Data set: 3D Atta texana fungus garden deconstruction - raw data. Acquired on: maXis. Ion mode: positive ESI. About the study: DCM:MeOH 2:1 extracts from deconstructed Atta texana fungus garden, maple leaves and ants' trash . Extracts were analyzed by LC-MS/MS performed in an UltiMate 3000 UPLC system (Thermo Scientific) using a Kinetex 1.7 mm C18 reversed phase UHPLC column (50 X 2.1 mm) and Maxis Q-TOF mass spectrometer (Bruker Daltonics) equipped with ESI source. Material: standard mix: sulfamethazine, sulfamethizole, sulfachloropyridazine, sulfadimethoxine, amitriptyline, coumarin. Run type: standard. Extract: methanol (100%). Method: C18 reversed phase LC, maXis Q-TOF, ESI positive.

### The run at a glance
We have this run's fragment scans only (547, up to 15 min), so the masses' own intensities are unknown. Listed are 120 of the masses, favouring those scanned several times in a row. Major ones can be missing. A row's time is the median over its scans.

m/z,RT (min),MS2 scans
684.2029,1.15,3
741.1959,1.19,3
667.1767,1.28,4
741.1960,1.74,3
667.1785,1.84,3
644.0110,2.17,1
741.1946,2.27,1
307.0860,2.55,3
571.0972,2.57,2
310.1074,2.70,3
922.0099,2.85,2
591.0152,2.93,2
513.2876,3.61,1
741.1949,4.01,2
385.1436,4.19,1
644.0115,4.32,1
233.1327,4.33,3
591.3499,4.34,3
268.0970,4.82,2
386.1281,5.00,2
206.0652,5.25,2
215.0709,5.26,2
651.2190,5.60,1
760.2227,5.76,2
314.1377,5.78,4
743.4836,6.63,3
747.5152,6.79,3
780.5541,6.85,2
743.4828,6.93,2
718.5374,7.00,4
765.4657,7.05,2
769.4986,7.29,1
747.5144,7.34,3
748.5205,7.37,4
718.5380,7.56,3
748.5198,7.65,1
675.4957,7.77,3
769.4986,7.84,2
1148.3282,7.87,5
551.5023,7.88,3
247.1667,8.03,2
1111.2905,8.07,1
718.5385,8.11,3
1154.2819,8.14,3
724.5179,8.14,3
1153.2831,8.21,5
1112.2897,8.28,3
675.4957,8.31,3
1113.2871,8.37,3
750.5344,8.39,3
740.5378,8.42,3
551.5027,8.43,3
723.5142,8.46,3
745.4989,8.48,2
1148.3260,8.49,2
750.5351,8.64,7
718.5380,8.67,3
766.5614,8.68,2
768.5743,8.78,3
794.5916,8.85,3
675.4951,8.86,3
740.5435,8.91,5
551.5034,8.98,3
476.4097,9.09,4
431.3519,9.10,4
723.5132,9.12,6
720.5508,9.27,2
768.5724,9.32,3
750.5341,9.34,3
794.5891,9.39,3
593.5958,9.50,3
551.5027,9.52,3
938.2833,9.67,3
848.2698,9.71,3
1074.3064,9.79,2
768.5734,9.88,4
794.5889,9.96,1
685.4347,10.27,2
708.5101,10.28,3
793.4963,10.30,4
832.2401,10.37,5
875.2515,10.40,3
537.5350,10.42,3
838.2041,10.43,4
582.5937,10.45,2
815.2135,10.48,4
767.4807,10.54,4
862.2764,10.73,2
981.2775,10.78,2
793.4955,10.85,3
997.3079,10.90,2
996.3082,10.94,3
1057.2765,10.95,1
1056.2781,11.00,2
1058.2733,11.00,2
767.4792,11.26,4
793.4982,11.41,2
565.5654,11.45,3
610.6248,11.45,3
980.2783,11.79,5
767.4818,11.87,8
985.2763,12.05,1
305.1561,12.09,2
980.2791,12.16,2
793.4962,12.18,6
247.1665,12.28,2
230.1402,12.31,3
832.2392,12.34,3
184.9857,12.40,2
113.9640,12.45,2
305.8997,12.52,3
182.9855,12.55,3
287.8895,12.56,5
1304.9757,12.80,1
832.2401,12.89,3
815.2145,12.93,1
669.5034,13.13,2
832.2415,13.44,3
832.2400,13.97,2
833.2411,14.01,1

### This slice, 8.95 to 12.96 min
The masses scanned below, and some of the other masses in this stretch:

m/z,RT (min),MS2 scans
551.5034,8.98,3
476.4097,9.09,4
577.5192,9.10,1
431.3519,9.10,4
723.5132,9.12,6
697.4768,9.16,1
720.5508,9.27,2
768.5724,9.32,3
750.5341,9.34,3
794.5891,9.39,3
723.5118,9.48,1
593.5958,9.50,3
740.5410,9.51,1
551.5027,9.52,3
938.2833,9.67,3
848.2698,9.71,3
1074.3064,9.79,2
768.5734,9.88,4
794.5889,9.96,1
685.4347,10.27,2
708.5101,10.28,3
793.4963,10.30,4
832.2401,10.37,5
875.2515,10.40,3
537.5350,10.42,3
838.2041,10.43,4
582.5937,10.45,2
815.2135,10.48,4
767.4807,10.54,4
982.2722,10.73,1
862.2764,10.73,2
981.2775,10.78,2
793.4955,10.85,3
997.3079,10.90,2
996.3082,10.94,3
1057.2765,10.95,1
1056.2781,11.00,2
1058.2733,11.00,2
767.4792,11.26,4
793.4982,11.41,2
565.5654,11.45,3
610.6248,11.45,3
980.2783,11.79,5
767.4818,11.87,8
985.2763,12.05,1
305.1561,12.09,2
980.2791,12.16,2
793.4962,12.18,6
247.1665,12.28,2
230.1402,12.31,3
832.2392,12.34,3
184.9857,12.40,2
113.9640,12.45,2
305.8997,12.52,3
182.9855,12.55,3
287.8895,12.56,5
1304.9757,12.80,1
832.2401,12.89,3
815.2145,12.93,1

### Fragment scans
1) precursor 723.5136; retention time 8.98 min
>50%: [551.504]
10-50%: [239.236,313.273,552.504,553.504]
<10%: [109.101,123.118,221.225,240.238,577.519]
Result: Tentative composition C38H76O10P+.

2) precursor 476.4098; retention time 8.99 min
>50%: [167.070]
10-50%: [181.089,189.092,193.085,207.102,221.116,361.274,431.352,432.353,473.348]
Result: Tentative composition C30H54NO3+. Confidence 0.84.

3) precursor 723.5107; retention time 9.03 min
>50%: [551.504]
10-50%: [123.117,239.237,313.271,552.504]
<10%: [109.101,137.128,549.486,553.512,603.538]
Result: Tentative composition C38H76O10P+.

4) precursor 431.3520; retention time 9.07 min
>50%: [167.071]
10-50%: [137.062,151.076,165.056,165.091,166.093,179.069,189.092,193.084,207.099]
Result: Tentative composition C28H47O3+. This scan alone may not settle the call.

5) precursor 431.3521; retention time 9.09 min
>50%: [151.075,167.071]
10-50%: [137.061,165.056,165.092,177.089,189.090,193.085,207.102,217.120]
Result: C28H47O3+; most likely C28H46O3 as [M+H]+. No structure assigned. Confidence 0.71.
Possible structures for C28H46O3 [M+H]+ (probability):
- CC1=C(C)C2=C(CCC(C)(CCCC(C)CCCC(C)CCCC(C)C)O2)C(=O)C1=O (0.11)
- CC(=CCC1=C(O)C(C)=C(C)C(=O)C1=O)CCCC(C)CCCC(C)CCCC(C)C (0.06)
- Cc1c(O)cc2c(c1C)OC(C)(CCCC(C)CCCC(C)CCCC(C)C)CC2=O (0.05)
- Cc1c(O)cc2c(c1C=O)OC(C)(CCCC(C)CCCC(C)CCCC(C)C)CC2 (0.03)
- not listed (0.75)

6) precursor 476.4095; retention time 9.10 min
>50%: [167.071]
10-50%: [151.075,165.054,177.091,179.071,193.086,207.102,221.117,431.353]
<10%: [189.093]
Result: Tentative composition C30H54NO3+. This scan alone may not settle the call. Confidence 0.81.

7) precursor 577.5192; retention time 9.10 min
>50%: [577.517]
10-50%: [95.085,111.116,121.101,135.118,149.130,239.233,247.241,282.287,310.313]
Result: Composition C37H69O4+; not identified further.

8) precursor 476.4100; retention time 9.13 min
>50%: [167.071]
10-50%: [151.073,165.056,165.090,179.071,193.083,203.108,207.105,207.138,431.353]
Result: Tentative composition C30H54NO3+. This scan alone may not settle the call.

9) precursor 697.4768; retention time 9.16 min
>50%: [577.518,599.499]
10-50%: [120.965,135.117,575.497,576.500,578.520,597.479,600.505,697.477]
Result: C37H71NaO8P+; most likely C37H71O8P as [M+Na]+. No structure assigned. Confidence 0.94. Class: Glycerophospholipids.

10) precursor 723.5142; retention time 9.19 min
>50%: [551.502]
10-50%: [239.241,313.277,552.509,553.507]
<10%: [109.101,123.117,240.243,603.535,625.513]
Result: Tentative composition C38H76O10P+.

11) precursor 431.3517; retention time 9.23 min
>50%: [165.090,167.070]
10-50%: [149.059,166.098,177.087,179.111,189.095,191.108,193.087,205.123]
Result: Tentative composition C28H47O3+. This scan alone may not settle the call. Confidence 0.81.

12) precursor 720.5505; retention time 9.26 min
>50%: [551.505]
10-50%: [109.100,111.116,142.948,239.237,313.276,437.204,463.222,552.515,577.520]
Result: Tentative composition C39H79NO8P+. Confidence 0.75. Class: Glycerophospholipids.

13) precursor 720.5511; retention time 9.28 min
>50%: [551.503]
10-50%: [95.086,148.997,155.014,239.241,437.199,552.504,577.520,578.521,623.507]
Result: Likely 1-palmitoyl-2-oleoyl-glycero-3-phosphoethanol, CCCCCCCCC=CCCCCCCCC(=O)OC(COC(=O)CCCCCCCCCCCCCCC)COP(=O)(O)OCC or a close isomer (C39H75O8P, [M+NH4]+). Confidence 0.75. Class: Glycerophospholipids.
Possible structures for C39H75O8P [M+NH4]+ (probability):
- 1-palmitoyl-2-oleoyl-glycero-3-phosphoethanol, CCCCCCCCC=CCCCCCCCC(=O)OC(COC(=O)CCCCCCCCCCCCCCC)COP(=O)(O)OCC (0.21)
- CCCCCCCCC=CCCCCCCCC(=O)OCC(COP(=O)(O)OCC)OC(=O)CCCCCCCCCCCCCCC (0.04)
- not listed (0.75)

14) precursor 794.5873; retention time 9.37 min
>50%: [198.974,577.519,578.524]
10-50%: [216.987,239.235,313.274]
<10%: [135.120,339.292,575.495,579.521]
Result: Tentative composition C42H85NO10P+. Confidence 0.51.

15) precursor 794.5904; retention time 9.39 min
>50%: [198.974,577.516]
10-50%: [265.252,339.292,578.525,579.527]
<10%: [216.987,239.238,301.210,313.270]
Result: Tentative composition C42H85NO10P+. Confidence 0.85.

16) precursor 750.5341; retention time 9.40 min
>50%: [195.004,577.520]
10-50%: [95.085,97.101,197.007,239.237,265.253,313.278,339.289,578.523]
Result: Small ions: 97.101 C7H13+, 95.085 C7H11+.

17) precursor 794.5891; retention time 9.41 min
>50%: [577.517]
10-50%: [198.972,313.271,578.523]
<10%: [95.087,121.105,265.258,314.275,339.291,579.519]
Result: Tentative composition C42H85NO10P+.

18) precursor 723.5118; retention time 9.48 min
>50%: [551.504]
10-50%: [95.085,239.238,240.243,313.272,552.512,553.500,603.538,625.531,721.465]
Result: Small ions: 95.085 C7H11+.

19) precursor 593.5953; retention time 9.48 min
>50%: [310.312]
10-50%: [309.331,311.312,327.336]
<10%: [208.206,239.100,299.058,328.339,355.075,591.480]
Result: Tentative composition C38H77N2O2+. This scan alone may not settle the call.

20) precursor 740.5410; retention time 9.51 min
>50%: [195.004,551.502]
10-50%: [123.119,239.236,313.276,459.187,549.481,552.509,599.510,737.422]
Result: Lipid: PG 32:0 (C38H75O10P, [M+NH4]+).

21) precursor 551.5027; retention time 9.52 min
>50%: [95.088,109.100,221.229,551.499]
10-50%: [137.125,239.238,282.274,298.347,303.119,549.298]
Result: Tentative composition C35H67O4+.

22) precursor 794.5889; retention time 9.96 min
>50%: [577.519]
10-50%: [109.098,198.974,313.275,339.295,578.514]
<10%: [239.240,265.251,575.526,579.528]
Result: Tentative composition C42H85NO10P+. Confidence 0.76.

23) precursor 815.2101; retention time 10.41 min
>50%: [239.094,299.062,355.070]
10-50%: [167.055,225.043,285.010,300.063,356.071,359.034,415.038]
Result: Likely siloxane background ion. Confidence 0.95.

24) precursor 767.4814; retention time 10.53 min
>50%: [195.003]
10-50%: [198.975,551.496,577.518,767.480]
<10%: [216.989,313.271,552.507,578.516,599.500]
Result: C40H73NaO10P+; most likely C40H73O10P as [M+Na]+. No structure assigned. Confidence 0.92. Class: Glycerophospholipids.

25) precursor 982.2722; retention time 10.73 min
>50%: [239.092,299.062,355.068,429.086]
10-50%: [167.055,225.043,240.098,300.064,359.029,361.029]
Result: Likely siloxane background ion. Confidence 0.95.

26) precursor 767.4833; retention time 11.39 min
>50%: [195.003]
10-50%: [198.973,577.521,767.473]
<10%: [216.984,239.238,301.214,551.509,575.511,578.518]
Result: C40H73NaO10P+; most likely C40H73O10P as [M+Na]+. No structure assigned. Confidence 0.92. Class: Glycerophospholipids.

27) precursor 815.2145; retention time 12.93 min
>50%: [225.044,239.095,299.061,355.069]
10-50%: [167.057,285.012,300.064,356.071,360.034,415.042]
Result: Likely siloxane background ion. Confidence 0.95.

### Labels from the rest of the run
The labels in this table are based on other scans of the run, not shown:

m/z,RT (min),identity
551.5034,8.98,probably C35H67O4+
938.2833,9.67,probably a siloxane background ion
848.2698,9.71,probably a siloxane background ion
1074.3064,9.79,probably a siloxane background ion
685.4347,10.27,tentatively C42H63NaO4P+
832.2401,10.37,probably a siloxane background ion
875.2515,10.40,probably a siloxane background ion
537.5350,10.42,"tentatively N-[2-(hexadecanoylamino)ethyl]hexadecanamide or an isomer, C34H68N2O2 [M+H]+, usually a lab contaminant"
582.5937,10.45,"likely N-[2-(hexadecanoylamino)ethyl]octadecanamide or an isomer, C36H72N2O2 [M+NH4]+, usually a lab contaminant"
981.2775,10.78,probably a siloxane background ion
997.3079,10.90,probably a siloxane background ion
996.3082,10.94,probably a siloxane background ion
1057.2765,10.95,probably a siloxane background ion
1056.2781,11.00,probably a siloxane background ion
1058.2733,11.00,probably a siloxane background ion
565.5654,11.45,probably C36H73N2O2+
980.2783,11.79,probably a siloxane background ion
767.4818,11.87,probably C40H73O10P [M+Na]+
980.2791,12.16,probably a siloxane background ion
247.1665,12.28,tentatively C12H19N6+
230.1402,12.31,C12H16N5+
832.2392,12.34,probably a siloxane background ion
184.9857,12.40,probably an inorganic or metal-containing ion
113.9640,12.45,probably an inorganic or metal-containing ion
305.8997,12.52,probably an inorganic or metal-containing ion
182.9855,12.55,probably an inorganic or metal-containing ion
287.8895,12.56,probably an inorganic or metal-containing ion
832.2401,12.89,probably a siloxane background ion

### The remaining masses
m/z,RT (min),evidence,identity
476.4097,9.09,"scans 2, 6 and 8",tentatively C30H54NO3+
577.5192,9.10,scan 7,probably C37H69O4+
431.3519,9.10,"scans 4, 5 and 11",probably C28H46O3 [M+H]+
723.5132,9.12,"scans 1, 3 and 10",tentatively C38H76O10P+
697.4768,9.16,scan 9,probably C37H71O8P [M+Na]+
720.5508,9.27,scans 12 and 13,"likely 1-palmitoyl-2-oleoyl-glycero-3-phosphoethanol or an isomer, C39H75O8P [M+NH4]+"
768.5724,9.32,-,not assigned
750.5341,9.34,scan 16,not assigned
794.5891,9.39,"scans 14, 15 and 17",tentatively C42H85NO10P+
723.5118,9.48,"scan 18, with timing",probably [M+H]+ of the molecule that gives 740.5410 (PG 32:0 or its isomer BMP)
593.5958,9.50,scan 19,tentatively C38H77N2O2+
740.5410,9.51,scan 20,"PG 32:0 or its isomer BMP, C38H75O10P [M+NH4]+"
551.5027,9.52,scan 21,tentatively C35H67O4+
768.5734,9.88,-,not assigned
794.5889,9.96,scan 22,tentatively C42H85NO10P+
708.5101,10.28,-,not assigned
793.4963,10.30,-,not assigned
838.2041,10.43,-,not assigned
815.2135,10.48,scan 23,probably a siloxane background ion
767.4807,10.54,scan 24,probably C40H73O10P [M+Na]+
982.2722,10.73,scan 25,probably a siloxane background ion
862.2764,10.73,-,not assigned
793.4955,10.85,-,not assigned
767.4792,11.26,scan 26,probably C40H73O10P [M+Na]+
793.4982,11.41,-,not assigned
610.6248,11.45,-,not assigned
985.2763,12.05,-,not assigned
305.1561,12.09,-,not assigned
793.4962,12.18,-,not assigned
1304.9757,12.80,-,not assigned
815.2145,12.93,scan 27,probably a siloxane background ion

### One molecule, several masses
- At 9.51 min, 2 masses probably come from one molecule, PG 32:0 or its isomer BMP (C38H75O10P): 740.5410 [M+NH4]+ and 723.5118 [M+H]+.